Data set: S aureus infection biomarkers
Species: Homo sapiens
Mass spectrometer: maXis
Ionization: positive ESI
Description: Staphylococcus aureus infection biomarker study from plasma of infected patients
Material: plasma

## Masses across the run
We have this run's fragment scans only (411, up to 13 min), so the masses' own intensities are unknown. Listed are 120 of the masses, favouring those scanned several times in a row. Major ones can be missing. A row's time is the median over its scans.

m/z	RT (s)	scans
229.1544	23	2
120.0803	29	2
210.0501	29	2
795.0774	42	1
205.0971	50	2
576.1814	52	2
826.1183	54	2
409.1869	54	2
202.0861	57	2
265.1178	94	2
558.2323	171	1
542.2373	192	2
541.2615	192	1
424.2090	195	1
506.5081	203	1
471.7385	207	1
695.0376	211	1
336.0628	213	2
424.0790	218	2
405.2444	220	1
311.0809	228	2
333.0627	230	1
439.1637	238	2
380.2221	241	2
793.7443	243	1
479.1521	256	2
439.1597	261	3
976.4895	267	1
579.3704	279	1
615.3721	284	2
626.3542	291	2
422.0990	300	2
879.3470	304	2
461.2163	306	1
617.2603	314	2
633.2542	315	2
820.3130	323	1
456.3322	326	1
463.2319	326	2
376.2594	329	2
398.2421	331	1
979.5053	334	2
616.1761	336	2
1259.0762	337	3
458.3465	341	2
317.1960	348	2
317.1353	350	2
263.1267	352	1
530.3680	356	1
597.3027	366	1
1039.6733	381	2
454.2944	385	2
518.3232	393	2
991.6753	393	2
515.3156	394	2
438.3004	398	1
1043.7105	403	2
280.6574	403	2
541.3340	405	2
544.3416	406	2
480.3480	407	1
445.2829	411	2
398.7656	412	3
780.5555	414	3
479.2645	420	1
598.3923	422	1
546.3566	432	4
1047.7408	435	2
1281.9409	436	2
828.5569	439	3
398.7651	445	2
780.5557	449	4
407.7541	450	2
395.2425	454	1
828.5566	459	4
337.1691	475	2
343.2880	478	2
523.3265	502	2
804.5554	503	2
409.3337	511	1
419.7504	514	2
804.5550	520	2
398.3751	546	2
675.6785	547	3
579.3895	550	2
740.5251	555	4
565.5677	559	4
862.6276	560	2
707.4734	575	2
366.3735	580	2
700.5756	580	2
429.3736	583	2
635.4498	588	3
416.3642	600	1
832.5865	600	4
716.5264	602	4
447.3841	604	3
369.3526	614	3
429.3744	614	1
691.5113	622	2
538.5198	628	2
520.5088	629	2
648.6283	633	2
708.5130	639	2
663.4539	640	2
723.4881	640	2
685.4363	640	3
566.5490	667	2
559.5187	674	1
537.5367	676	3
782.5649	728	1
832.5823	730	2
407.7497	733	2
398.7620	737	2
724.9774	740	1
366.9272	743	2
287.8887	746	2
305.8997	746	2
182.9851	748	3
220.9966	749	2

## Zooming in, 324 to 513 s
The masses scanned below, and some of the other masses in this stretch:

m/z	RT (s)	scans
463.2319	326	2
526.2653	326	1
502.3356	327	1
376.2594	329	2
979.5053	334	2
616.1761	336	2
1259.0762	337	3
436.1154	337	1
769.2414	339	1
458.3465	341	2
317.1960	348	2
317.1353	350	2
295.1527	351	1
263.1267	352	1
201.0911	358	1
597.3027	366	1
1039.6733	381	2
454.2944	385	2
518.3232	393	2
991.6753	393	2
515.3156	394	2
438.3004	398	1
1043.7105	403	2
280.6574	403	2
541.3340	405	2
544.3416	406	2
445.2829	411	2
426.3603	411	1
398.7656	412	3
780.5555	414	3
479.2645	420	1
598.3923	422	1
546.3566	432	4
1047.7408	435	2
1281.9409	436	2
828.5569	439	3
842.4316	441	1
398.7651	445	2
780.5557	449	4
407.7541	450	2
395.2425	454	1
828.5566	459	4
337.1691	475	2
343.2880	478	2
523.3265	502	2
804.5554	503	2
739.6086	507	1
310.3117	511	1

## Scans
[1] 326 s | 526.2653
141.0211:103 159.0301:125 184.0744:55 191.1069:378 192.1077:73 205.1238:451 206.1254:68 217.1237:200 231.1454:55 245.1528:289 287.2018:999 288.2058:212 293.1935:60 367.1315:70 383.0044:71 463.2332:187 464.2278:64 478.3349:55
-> Likely formula C26H36O10 ([M+NH4]+, ion C26H40NO10+). This scan alone may not settle the call. (p = 0.81).
Annotated peaks: 159.0301: C6H7O5+; 191.1069: C12H15O2+; 205.1238: C13H17O2+; 217.1237: C14H17O2+; 245.1528: C16H21O2+; 287.2018: C19H27O2+; 293.1935: C14H29O6+; 463.2332: C25H35O8+ (loss of CH5NO2); 464.2278: C24H34NO8+ (loss of C2H6O2)

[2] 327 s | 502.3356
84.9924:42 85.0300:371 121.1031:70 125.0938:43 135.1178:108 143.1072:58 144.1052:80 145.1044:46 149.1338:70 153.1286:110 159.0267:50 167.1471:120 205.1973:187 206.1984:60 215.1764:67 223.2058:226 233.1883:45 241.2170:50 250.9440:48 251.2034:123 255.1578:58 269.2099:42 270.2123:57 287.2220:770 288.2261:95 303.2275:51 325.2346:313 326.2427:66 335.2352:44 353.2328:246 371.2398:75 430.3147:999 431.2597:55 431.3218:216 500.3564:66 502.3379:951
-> Small ions: 149.1338 C11H17+, 135.1178 C10H15+, 121.1031 C9H13+, 85.0300 C4H5O2+. Candidate ion formulas, none certain: C24H49NNaO8+, score 0.10. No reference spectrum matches.

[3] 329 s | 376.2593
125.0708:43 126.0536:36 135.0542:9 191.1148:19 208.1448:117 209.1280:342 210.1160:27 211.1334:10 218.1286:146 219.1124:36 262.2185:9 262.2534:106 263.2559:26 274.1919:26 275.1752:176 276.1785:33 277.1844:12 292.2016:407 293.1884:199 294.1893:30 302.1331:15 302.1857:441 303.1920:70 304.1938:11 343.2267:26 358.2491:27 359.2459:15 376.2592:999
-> [M+H]+ of C21H33N3O3; best candidate, uncertain: CC(C)(C)C(=O)Nc1cc(NC(=O)C(C)(C)C)cc(NC(=O)C(C)(C)C)c1. (p = 0.70).
Chance of each structure for C21H33N3O3 [M+H]+: CC(C)(C)C(=O)Nc1cc(NC(=O)C(C)(C)C)cc(NC(=O)C(C)(C)C)c1 0.70; none of these 0.30
Annotated peaks: 125.0708: C6H9N2O+; 126.0536: C6H8NO2+; 208.1448: C11H18N3O+ (loss of C10H16O2); 209.1280: C11H17N2O2+ (loss of C10H17NO); 218.1286: C12H16N3O+ (loss of C9H18O2); 219.1124: C12H15N2O2+ (loss of C9H19NO); 262.2534: C18H32N+ (loss of C3H2N2O3); 274.1919: C16H24N3O+ (loss of C5H10O2); 275.1752: C16H23N2O2+ (loss of C5H11NO); 292.2016: C16H26N3O2+ (loss of C5H8O); 302.1857: C17H24N3O2+ (loss of C4H10O); 358.2491: C21H32N3O2+ (loss of H2O); 376.2592: precursor

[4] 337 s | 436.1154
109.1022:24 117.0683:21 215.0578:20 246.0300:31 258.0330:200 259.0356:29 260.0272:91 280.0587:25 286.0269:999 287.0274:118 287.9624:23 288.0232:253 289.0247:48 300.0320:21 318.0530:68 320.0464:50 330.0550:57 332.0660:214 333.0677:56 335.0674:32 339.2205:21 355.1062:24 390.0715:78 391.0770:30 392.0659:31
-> Likely formula C21H22ClNO7 ([M+H]+, ion C21H23ClNO7+). (p = 0.91).
Chance of each structure for C21H22ClNO7 [M+H]+: CCOC(=O)c1c(COCC(=O)OC)nc(C)c(C(=O)OC)c1-c1ccccc1Cl (in silico) 0.20; none of these 0.80
Annotated peaks: 258.0330: C14H9ClNO2+ (loss of C7H14O5); 286.0269: C15H9ClNO3+ (loss of C6H14O4); 318.0530: C16H13ClNO4+ (loss of C5H10O3); 320.0464: C19H11ClNO2+; 330.0550: C17H13ClNO4+ (loss of C4H10O3); 390.0715: C19H17ClNO6+ (loss of C2H6O)

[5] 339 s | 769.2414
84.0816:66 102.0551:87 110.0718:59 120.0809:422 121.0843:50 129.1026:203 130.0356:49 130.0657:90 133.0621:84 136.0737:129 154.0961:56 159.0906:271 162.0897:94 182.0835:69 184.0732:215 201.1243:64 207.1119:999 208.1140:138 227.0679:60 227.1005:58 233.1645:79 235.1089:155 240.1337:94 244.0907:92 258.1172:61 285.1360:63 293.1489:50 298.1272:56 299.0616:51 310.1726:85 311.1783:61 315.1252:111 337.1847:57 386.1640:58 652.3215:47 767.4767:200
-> Small ions: 102.0551 C4H8NO2+, 84.0816 C5H10N+. Formula: undetermined. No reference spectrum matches.

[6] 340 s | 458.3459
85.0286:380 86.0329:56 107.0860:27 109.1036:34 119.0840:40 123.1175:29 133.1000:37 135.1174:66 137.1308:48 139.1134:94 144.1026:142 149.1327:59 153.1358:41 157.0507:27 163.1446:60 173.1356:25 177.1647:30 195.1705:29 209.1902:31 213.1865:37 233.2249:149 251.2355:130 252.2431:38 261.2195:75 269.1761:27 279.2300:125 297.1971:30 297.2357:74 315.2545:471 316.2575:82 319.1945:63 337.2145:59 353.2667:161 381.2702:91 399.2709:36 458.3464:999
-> A weak lead: CAR 18:1;O2, C25H47NO6, [M+H]+. (p = 0.57).
Annotated peaks: 85.0286: C4H5O2+; 107.0860: C8H11+; 119.0840: C9H11+; 123.1175: C9H15+; 133.1000: C10H13+; 135.1174: C10H15+; 137.1308: C10H17+; 139.1134: C9H15O+; 144.1026: C7H14NO2+; 149.1327: C11H17+; 157.0507: C7H9O4+; 177.1647: C13H21+; 209.1902: C14H25O+; 213.1865: C13H25O2+; 233.2249: C17H29+; 251.2355: C17H31O+; 269.1761: C15H25O4+ (loss of C10H23NO2); 279.2300: C18H31O2+ (loss of C7H17NO4); 315.2545: C18H35O4+ (loss of C7H13NO2); 353.2667: C21H37O4+ (loss of C4H11NO2); 399.2709: C22H39O6+ (loss of C3H9N); 458.3464: precursor

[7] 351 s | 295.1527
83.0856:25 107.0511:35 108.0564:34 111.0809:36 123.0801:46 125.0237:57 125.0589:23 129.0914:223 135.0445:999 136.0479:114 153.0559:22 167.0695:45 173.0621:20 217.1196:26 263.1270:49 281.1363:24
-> Candidate ion formulas, none certain: C14H22F3O3+, score 0.10. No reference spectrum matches.

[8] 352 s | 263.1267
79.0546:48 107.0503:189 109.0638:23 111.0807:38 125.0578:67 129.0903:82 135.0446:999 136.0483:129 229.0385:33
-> The ion is C15H19O4+. (p = 0.99).
Annotated peaks: 79.0546: C6H7+ (loss of C9H12O4); 107.0503: C7H7O+ (loss of C8H12O3); 129.0903: C7H13O2+ (loss of C8H6O2); 135.0446: C8H7O2+ (loss of C7H12O2)

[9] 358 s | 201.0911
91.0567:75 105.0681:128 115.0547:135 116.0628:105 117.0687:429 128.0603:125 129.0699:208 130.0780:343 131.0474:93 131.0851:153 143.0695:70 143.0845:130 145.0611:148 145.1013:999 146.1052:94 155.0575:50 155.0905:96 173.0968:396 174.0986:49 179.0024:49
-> The ion is C13H13O2+. (p = 0.99).
Annotated peaks: 115.0547: C9H7+ (loss of C4H6O2); 117.0687: C9H9+ (loss of C4H4O2); 129.0699: C10H9+ (loss of C3H4O2); 131.0474: C9H7O+ (loss of C4H6O); 131.0851: C10H11+ (loss of C3H2O2); 143.0845: C11H11+ (loss of C2H2O2); 145.1013: C11H13+ (loss of C2O2); 173.0968: C12H13O+ (loss of CO)

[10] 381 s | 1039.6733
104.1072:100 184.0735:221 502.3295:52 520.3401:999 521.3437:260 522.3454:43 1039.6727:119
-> Ion formula probably C52H101N2O14P2+. Much of the strong signal is not assigned to this ion.

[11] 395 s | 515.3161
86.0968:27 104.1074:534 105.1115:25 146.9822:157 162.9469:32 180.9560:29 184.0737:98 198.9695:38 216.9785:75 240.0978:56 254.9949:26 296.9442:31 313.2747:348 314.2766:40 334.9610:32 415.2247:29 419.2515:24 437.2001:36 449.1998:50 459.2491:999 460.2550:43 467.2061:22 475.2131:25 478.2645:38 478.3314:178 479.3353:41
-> Losses from the precursor: C4H8 to 459.2491. Small ions: 104.1074 C5H14NO+. Formula: undetermined. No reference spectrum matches.

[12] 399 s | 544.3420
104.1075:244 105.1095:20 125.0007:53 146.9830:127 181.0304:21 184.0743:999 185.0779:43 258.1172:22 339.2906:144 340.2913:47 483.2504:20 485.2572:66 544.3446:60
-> The ion is C26H52NNaO7P+. (p = 0.95). Likely class: Glycerophospholipids.
Annotated peaks: 104.1075: C5H14NO+

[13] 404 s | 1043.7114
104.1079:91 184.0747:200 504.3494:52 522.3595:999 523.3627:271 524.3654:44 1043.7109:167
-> The ion is C52H105N2O14P2+. Much of the strong signal is not assigned to this ion.

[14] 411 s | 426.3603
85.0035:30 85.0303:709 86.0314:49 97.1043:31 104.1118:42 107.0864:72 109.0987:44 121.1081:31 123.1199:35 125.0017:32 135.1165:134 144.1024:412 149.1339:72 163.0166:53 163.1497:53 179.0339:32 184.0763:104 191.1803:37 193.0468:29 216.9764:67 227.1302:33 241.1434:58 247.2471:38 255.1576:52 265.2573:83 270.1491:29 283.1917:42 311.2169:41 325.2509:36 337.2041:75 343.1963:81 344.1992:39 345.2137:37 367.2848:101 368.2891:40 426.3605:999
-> The ion is C25H48NO4+. (p = 0.91). Likely class: Fatty Acyls.
Annotated peaks: 85.0303: C4H5O2+; 107.0864: C8H11+; 135.1165: C10H15+; 144.1024: C7H14NO2+; 149.1339: C11H17+; 163.1497: C12H19+; 191.1803: C14H23+; 241.1434: C13H21O4+ (loss of C12H27N); 255.1576: C14H23O4+ (loss of C11H25N); 283.1917: C16H27O4+ (loss of C9H21N); 367.2848: C22H39O4+ (loss of C3H9N); 426.3605: precursor

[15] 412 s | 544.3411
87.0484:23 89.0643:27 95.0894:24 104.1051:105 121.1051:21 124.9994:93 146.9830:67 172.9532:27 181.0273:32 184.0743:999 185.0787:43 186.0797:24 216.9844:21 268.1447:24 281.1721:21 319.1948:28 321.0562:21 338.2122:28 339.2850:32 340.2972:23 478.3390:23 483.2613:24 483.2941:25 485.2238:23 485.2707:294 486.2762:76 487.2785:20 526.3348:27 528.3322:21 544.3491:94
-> Probably LPC 20:4, C28H50NO7P, as [M+H]+. (p = 0.86).
Annotated peaks: 124.9994: C2H6O4P+; 146.9830: C4H4O4P+; 485.2707: C25H42O7P+ (loss of C3H9N)

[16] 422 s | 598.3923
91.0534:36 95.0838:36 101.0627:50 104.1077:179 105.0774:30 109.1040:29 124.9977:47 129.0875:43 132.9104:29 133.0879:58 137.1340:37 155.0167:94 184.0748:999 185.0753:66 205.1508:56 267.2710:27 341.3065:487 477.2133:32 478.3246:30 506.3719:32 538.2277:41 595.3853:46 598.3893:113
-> A weak lead: LPC 24:5, C32H56NO7P, [M+H]+. (p = 0.54).
Annotated peaks: 104.1077: C5H14NO+; 341.3065: C21H41O3+; 598.3893: precursor

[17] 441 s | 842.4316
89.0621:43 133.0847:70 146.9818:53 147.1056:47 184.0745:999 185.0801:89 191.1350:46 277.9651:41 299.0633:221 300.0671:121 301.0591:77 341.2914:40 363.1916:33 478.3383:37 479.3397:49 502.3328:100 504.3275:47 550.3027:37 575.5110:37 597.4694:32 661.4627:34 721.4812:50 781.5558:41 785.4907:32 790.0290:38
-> Likely siloxane background ion. This scan alone may not settle the call. (p = 0.93)

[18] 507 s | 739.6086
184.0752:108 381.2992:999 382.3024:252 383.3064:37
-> The ion is C42H84NaO8+. (p = 0.96)

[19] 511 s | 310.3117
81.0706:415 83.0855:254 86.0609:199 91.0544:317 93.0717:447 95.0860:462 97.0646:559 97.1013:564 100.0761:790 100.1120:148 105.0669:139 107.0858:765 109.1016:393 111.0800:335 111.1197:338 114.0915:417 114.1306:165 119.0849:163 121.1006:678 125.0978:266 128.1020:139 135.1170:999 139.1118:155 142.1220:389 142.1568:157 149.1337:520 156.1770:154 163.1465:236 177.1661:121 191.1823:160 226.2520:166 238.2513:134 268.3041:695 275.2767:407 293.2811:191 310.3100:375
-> Ion formula probably C20H40NO+. (p = 0.62).
Annotated peaks: 81.0706: C6H9+; 83.0855: C6H11+; 86.0609: C4H8NO+; 91.0544: C7H7+; 93.0717: C7H9+; 95.0860: C7H11+; 97.0646: C6H9O+; 97.1013: C7H13+; 100.0761: C5H10NO+; 100.1120: C6H14N+; 107.0858: C8H11+; 109.1016: C8H13+; 111.0800: C7H11O+ (loss of C13H29N); 114.0915: C6H12NO+ (loss of C14H28); 119.0849: C9H11+; 121.1006: C9H13+; 125.0978: C8H13O+ (loss of C12H27N); 135.1170: C10H15+; 139.1118: C9H15O+ (loss of C11H25N); 142.1220: C8H16NO+ (loss of C12H24); 149.1337: C11H17+; 163.1465: C12H19+; 226.2520: C15H32N+ (loss of C5H8O); 238.2513: C16H32N+ (loss of C4H8O); 275.2767: C20H35+ (loss of H2O + NH3); 293.2811: C20H37O+ (loss of NH3); 310.3100: precursor

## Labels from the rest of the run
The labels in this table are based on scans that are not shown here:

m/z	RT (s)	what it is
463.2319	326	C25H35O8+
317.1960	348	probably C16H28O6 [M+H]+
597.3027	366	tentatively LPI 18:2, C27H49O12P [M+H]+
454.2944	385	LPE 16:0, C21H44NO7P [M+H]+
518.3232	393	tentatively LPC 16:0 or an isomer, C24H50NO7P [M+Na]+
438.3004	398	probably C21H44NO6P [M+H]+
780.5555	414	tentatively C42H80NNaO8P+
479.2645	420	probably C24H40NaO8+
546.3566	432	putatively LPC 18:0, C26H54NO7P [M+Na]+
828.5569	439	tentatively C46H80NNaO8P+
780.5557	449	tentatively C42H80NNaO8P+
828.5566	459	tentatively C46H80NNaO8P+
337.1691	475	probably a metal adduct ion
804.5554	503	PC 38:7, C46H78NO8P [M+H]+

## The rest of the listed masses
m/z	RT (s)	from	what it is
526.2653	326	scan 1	probably C26H36O10 [M+NH4]+
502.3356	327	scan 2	unlabelled
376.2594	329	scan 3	tentatively CC(C)(C)C(=O)Nc1cc(NC(=O)C(C)(C)C)cc(NC(=O)C(C)(C)C)c1, C21H33N3O3 [M+H]+, usually a lab contaminant
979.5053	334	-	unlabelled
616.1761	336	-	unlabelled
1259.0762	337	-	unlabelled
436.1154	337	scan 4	probably C21H22ClNO7 [M+H]+
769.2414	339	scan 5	unlabelled
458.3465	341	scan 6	tentatively CAR 18:1;O2, C25H47NO6 [M+H]+
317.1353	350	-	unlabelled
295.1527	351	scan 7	unlabelled
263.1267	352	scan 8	C15H19O4+
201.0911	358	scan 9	C13H13O2+
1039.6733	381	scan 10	tentatively C52H101N2O14P2+ (the spectrum may be mixed)
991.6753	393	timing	probably [2M+H]+ of the molecule that gives 518.3232 (tentatively LPC 16:0 or an isomer)
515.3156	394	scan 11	unlabelled
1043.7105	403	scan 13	probably C52H105N2O14P2+ (the spectrum may be mixed)
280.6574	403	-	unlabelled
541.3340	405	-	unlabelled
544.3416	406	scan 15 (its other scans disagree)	likely LPC 20:4, C28H50NO7P [M+H]+
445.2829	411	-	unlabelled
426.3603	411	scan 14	C25H48NO4+
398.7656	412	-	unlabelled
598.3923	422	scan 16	tentatively LPC 24:5, C32H56NO7P [M+H]+
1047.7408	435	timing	probably [2M+H]+ of the molecule that gives 546.3566 (putatively LPC 18:0)
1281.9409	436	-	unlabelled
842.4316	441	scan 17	probably a siloxane background ion
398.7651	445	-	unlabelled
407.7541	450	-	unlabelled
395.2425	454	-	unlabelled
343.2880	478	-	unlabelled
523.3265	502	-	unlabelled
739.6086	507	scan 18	C42H84NaO8+
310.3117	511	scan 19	tentatively C20H40NO+

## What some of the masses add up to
- At 393 s, 2 masses probably come from one molecule, tentatively LPC 16:0 or an isomer (C24H50NO7P): 518.3232 [M+Na]+ and 991.6753 [2M+H]+.
- At 432 s, 2 masses probably come from one molecule, putatively LPC 18:0 (C26H54NO7P): 546.3566 [M+Na]+ and 1047.7408 [2M+H]+.